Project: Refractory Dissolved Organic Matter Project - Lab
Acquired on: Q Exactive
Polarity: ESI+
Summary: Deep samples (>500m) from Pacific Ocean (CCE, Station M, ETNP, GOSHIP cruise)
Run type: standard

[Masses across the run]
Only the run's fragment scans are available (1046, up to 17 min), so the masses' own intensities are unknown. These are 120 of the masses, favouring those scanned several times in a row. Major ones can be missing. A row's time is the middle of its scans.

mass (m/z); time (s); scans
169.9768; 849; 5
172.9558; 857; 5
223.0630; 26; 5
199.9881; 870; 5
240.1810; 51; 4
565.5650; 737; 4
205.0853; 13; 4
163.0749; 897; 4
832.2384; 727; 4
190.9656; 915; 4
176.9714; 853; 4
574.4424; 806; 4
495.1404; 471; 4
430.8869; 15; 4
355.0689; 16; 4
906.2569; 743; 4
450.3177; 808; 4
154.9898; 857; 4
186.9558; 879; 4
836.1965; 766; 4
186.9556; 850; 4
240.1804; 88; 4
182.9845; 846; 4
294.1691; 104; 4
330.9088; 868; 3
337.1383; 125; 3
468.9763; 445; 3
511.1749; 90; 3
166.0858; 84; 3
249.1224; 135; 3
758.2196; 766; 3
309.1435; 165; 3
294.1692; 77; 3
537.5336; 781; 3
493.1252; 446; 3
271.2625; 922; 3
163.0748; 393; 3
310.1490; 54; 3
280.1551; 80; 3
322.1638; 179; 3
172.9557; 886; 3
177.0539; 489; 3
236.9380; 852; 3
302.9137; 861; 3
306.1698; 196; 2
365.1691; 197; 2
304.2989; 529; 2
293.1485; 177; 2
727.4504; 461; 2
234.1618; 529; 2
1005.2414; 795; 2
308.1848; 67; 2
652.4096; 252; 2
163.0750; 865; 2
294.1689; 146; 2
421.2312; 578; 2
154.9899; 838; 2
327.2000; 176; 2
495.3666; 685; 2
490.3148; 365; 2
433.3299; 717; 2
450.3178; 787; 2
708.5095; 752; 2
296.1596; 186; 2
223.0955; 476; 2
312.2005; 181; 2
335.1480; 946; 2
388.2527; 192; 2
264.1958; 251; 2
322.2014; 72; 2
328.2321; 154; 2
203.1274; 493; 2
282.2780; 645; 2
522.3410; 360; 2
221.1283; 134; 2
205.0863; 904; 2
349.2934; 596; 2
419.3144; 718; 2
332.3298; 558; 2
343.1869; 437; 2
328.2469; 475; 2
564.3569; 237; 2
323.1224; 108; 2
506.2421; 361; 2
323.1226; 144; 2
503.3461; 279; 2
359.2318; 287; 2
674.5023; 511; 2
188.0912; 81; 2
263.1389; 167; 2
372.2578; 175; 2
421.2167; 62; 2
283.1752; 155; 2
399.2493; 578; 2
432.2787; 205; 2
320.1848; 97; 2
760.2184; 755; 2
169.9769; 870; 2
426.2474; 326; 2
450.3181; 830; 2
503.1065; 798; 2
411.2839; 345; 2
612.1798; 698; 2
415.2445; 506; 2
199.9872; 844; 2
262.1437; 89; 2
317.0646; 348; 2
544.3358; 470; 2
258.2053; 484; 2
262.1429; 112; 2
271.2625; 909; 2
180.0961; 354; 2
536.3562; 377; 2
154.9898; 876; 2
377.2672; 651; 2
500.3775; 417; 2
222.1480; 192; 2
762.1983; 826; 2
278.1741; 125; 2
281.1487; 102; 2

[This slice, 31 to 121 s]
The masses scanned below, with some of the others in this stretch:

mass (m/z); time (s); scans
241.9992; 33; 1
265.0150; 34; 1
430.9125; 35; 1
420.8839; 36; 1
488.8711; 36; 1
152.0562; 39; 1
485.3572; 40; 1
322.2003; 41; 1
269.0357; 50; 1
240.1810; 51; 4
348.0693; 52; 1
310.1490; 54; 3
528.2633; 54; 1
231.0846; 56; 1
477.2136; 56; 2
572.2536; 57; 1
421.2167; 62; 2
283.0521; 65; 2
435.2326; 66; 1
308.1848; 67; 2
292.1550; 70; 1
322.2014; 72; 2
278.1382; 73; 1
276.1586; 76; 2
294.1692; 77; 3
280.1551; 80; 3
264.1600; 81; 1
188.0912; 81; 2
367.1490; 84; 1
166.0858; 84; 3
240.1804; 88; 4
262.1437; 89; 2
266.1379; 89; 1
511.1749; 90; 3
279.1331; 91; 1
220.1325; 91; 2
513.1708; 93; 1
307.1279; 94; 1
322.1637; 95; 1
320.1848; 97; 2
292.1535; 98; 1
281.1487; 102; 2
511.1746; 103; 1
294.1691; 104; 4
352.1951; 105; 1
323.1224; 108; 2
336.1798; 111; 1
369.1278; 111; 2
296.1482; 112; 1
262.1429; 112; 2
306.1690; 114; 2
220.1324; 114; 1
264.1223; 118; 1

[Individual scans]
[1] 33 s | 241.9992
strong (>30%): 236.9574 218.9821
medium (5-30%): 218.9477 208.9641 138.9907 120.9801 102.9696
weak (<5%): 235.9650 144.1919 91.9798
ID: Reads as inorganic or metal-containing ion. (p = 0.80)

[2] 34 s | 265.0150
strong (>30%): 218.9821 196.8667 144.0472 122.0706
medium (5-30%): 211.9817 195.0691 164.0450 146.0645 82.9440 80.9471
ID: Reads as inorganic or metal-containing ion. This scan alone may not settle the call. (p = 0.78)

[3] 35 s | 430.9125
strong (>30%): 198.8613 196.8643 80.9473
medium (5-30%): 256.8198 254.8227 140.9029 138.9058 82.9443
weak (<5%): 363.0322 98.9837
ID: Reads as salt cluster ion. (p = 0.80)

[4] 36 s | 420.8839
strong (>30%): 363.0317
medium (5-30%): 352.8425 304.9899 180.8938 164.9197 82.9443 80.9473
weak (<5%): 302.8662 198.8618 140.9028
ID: Reads as inorganic or metal-containing ion. (p = 0.80)

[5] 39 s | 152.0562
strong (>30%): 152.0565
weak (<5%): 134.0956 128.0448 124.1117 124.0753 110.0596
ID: Ion formula probably C5H6N5O+. The call may need more than this one scan.

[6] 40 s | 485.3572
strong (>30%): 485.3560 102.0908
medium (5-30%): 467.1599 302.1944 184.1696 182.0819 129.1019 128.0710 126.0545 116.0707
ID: Tentatively CC1(C)CC(OC(=O)CCC(=O)OC2CC(C)(C)N(CCO)C(C)(C)C2)CC(C)(C)N1CCO (C26H48N2O6, [M+H]+). This scan alone may not settle the call. (p = 0.66).
Structure candidates for C26H48N2O6 [M+H]+, most likely first: 0.66 CC1(C)CC(OC(=O)CCC(=O)OC2CC(C)(C)N(CCO)C(C)(C)C2)CC(C)(C)N1CCO | 0.04 CCON1C(C)(C)CC(OC(=O)CCC(=O)OC2CC(C)(C)N(OCC)C(C)(C)C2)CC1(C)C | 0.30 not listed
Peak assignments: 485.3560 C26H49N2O6+ precursor | 302.1944 C15H28NO5+ | 182.0819 C12H10N2+• | 129.1019 C6H13N2O+ | 126.0545 C6H8NO2+ | 116.0707 C5H10NO2+ | 102.0908 C5H12NO+

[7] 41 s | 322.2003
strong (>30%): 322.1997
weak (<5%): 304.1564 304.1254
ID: Ion formula probably C18H28NO4+. This scan alone may not settle the call.

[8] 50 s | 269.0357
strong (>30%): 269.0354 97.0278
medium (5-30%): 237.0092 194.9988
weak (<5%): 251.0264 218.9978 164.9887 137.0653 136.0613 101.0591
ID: Precursor loses CH4O to 237.0092. Formula candidates: C16H10ClO2+ 0.75. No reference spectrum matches.

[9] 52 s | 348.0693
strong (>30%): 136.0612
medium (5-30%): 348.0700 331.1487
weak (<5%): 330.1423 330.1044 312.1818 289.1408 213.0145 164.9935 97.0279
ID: [M+H]+ of C10H14N5O7P, probably adenosine 5'-monophosphate, Nc1ncnc2c1ncn2C1OC(COP(=O)(O)O)C(O)C1O. (p = 0.77). Class: Purine nucleotides.
Structure candidates for C10H14N5O7P [M+H]+, most likely first: 0.77 adenosine 5'-monophosphate, Nc1ncnc2c1ncn2C1OC(COP(=O)(O)O)C(O)C1O | 0.05 2'-Adenylic acid, Nc1ncnc2c1ncn2C1OC(CO)C(O)C1OP(=O)(O)O | 0.04 3'-AMP, Nc1ncnc2c1ncn2C1OC(CO)C(OP(=O)(O)O)C1O | 0.03 7-(5-O-phosphono-ribofuranosyl)-7H-purin-2-amine, N=c1nc2ncn(C3OC(COP(=O)(O)O)C(O)C3O)c2c[nH]1 | 0.11 not listed
Peak assignments: 348.0700 C10H15N5O7P+ precursor | 136.0612 C5H6N5+ protonated adenine

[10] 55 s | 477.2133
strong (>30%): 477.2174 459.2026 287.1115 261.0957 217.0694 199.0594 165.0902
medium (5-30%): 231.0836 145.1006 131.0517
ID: Precursor loses H2O to 459.2026. By mass alone: 145.1006 C11H13+. No formula scored well. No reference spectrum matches.

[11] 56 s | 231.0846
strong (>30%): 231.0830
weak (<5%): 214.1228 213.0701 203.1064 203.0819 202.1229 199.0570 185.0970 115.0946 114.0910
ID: Precursor loses CH4O to 199.0570. No formula scored well. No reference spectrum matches.

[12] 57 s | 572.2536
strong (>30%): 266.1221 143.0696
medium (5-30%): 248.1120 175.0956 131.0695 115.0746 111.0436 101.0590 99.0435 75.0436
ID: Ion formula probably C23H42NO15+. (p = 0.67).
Peak assignments: 266.1221 C10H20NO7+ | 248.1120 C10H18NO6+ | 175.0956 C8H15O4+ | 143.0696 C7H11O3+ | 131.0695 C6H11O3+ | 115.0746 C6H11O2+ | 111.0436 C6H7O2+ | 101.0590 C5H9O2+ | 99.0435 C5H7O2+ | 75.0436 C3H7O2+

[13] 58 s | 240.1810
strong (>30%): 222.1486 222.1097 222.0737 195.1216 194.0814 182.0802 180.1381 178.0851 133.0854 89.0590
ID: No formula scored well. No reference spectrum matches.

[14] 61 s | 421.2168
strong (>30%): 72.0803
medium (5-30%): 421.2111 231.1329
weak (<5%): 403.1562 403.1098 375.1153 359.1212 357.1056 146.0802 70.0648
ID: Formula candidates: C18H33N2O9+ 0.54. Under C18H33N2O9+: fragment formulas: 231.1329 C10H19N2O4+, 72.0803 C4H10N+. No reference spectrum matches.

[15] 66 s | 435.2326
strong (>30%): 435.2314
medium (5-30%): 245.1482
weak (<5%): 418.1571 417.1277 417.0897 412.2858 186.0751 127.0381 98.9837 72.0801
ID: By mass alone: 72.0801 C4H10N+. Formula candidates: C19H35N2O9+ 0.18. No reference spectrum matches.

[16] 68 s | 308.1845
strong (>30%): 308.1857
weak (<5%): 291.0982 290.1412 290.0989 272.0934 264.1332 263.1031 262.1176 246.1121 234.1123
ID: Ion formula probably C17H26NO4+. This scan alone may not settle the call.

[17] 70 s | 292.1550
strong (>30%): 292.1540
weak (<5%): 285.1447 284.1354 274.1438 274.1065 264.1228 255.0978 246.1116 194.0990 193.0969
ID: Precursor loses H2O to 274.1438, C2H4 to 264.1228. No formula scored well. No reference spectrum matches.

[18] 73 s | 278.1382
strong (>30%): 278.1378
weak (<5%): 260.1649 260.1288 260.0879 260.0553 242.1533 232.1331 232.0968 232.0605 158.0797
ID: Ion C15H20NO4+, likely [M+H]+ of C15H19NO4; structure open.

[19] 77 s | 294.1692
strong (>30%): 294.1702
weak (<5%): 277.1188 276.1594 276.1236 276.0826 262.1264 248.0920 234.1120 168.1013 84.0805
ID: Reads as metal adduct ion. This scan alone may not settle the call. (p = 0.70)

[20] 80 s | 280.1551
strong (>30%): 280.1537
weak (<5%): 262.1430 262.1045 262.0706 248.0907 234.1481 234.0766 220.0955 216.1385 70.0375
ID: Precursor loses H2O to 262.1430, CH2O2 + H2O to 216.1385. No formula scored well. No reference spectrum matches.

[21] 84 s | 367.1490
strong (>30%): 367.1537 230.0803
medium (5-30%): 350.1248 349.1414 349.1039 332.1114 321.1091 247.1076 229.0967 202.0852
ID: Precursor loses H2O + NH3 to 332.1114. No formula scored well. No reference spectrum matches.

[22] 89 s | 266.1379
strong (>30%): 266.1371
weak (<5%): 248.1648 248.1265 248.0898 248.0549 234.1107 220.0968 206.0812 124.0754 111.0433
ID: Ion formula probably C14H20NO4+. (p = 0.84).
Peak assignments: 266.1371 C14H20NO4+ precursor | 248.1265 C14H18NO3+ | 234.1107 C13H16NO3+ | 124.0754 C7H10NO+ | 111.0433 C6H7O2+

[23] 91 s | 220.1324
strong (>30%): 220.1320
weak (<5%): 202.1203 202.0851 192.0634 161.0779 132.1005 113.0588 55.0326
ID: Composition C13H18NO2+; not identified further. This scan alone may not settle the call.

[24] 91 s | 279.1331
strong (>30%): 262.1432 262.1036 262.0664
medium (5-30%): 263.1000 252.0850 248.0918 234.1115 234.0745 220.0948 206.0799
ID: Precursor loses CH3NO to 234.1115, C2H7N to 234.0745. No formula scored well. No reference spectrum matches.

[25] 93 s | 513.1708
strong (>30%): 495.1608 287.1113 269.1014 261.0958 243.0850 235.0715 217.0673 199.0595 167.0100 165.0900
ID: Precursor loses H2O to 495.1608. Formula candidates: C25H30NaO10+ 0.83. If right, neutral C25H30O10, [M+Na]+. Under C25H30NaO10+: assigned ions: 495.1608 C25H28NaO9+, 287.1113 C13H19O7+, 269.1014 C13H17O6+, 261.0958 C11H17O7+, 243.0850 C11H15O6+, 235.0715 C14H12NaO2+, 217.0673 C7H14NaO6+, 199.0595 C9H11O5+, 165.0900 C10H13O2+. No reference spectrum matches.

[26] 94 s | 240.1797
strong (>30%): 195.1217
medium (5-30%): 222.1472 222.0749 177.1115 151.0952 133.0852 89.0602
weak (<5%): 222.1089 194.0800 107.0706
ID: Ion C10H26NO5+, likely [M+NH4]+ of C10H22O5; structure open. (p = 0.78). Class: Organooxygen compounds. This scan alone may not settle the call.
Structure candidates for C10H22O5 [M+NH4]+, most likely first: 0.35 3,6,9,12-Tetraoxatetradecan-1-ol, CCOCCOCCOCCOCCO | 0.65 not listed
Peak assignments: 195.1217 C8H19O5+ | 177.1115 C8H17O4+ | 151.0952 C6H15O4+ | 89.0602 C4H9O2+

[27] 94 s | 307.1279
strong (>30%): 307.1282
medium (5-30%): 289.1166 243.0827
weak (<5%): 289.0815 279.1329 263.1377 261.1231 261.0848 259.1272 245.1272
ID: Ion formula probably C15H19N2O5+. This scan alone may not settle the call.

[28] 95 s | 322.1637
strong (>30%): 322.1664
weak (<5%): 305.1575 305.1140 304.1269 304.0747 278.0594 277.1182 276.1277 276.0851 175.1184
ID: No formula scored well. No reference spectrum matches.

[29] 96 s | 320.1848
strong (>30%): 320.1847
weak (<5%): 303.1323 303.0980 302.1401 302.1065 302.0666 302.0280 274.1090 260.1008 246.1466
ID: Ion formula probably C18H26NO4+. This ion alone may not settle the call.

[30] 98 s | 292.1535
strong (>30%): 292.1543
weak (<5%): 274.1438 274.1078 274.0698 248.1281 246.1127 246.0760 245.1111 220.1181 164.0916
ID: Ion formula probably C16H22NO4+. This scan alone may not settle the call.

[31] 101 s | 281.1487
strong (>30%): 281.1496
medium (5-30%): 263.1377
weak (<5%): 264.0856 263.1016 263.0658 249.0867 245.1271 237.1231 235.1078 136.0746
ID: Ion formula probably C14H21N2O4+. This ion alone may not settle the call. (p = 0.55).
Peak assignments: 281.1496 C14H21N2O4+ precursor | 263.1377 C14H19N2O3+ | 245.1271 C14H17N2O2+ | 136.0746 C8H10NO+

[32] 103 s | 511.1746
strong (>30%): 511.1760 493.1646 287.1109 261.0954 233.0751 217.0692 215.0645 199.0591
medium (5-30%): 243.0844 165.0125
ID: Precursor loses H2O to 493.1646. No formula scored well. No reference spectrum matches.

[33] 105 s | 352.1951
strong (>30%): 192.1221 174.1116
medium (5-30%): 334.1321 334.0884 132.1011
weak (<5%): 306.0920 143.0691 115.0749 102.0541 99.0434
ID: Ion C15H30NO8+, likely [M+H]+ of C15H29NO8; structure open. (p = 0.90). Class: Organooxygen compounds.
Structure candidates for C15H29NO8 [M+H]+, most likely first: 0.09 COC1COC(OC2C(C)OC(O)C(O)C2N(C)C)C(OC)C1O | 0.06 COC1C(O)C(C)OC(OC2C(C)OC(O)C(O)C2N(C)C)C1O (in silico) | 0.03 COC1C(OC2C(O)OC(C)C(O)C2N(C)C)OC(C)C(O)C1O (in silico) | 0.82 not listed
Peak assignments: 192.1221 C8H18NO4+ | 174.1116 C8H16NO3+ | 143.0691 C7H11O3+ | 132.1011 C6H14NO2+ | 99.0434 C5H7O2+

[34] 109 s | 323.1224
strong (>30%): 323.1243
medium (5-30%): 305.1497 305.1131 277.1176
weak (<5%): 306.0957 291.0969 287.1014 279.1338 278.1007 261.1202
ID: Precursor loses NH3 to 306.0957, CH4O to 291.0969, 2 H2O to 287.1014, CH2O2 to 277.1176. No formula scored well. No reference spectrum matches.

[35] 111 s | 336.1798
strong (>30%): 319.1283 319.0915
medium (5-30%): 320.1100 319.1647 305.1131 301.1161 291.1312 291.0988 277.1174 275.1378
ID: Ion formula probably C18H26NO5+. The call may need more than this one scan. Some main peaks are unassigned, so the spectrum may be mixed.

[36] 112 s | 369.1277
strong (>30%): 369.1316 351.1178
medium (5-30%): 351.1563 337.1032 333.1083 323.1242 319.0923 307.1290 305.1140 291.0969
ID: No formula scored well. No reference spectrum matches.

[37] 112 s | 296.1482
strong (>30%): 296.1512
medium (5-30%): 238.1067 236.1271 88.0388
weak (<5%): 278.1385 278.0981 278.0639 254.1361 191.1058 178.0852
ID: Precursor loses C2H2O to 254.1361, C2H4O2 to 236.1271. Formula candidates: C15H22NO5+ 0.88. If right, neutral C15H21NO5, [M+H]+. Under C15H22NO5+: peaks explained: 238.1067 C12H16NO4+, 236.1271 C13H18NO3+, 191.1058 C12H15O2+, 178.0852 C10H12NO2+, 88.0388 C3H6NO2+. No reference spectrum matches.

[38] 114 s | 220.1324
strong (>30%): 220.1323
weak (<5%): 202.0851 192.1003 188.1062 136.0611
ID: Composition C13H18NO2+; not identified further. This scan alone may not settle the call.

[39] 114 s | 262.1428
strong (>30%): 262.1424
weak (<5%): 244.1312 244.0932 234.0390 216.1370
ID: Ion formula probably C15H20NO3+. (p = 0.80).
Peak assignments: 262.1424 C15H20NO3+ precursor | 244.1312 C15H18NO2+ | 216.1370 C14H18NO+

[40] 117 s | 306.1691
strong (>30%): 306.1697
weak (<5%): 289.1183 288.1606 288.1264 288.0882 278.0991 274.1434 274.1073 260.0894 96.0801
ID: Ion formula probably C17H24NO4+. This scan alone may not settle the call.

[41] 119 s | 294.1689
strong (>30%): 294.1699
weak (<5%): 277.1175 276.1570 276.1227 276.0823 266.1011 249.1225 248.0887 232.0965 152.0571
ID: Reads as metal adduct ion. This scan alone may not settle the call. (p = 0.70)

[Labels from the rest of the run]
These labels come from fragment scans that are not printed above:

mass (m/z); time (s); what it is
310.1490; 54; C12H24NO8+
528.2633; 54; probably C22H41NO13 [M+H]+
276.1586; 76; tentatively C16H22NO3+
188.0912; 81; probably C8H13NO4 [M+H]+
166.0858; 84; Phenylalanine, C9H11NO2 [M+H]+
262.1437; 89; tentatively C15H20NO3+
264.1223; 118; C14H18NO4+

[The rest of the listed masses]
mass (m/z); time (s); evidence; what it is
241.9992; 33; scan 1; probably an inorganic or metal-containing ion
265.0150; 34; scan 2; probably an inorganic or metal-containing ion
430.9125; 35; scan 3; probably a salt cluster ion
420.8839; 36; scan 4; probably an inorganic or metal-containing ion
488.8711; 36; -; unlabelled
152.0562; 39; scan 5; tentatively C5H6N5O+
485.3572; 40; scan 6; tentatively CC1(C)CC(OC(=O)CCC(=O)OC2CC(C)(C)N(CCO)C(C)(C)C2)CC(C)(C)N1CCO, C26H48N2O6 [M+H]+, usually a lab contaminant
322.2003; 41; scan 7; tentatively C18H28NO4+
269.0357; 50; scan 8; unlabelled
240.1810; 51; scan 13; unlabelled
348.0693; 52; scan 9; likely adenosine 5'-monophosphate, C10H14N5O7P [M+H]+
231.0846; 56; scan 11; unlabelled
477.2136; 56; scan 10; unlabelled
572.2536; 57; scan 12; tentatively C23H42NO15+
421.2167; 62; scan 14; unlabelled
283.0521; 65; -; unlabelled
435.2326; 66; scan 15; unlabelled
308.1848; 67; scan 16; tentatively C17H26NO4+
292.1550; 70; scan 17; unlabelled
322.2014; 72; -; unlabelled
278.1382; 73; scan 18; probably C15H19NO4 [M+H]+
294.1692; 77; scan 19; probably a metal adduct ion
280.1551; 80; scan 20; unlabelled
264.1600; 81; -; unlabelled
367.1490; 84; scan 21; unlabelled
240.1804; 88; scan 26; probably C10H22O5 [M+NH4]+
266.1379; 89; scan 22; tentatively C14H20NO4+
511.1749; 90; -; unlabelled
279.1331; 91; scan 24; unlabelled
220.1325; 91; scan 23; probably C13H18NO2+
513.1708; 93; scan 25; unlabelled
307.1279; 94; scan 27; tentatively C15H19N2O5+
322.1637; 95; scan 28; unlabelled
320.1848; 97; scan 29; tentatively C18H26NO4+
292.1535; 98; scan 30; tentatively C16H22NO4+
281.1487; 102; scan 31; tentatively C14H21N2O4+
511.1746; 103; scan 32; unlabelled
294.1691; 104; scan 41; probably a metal adduct ion
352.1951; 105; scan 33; probably C15H29NO8 [M+H]+
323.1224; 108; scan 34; unlabelled
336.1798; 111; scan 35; tentatively C18H26NO5+ (the spectrum may be mixed)
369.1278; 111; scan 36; unlabelled
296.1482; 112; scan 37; unlabelled
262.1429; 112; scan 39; tentatively C15H20NO3+
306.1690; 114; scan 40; tentatively C17H24NO4+
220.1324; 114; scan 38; probably C13H18NO2+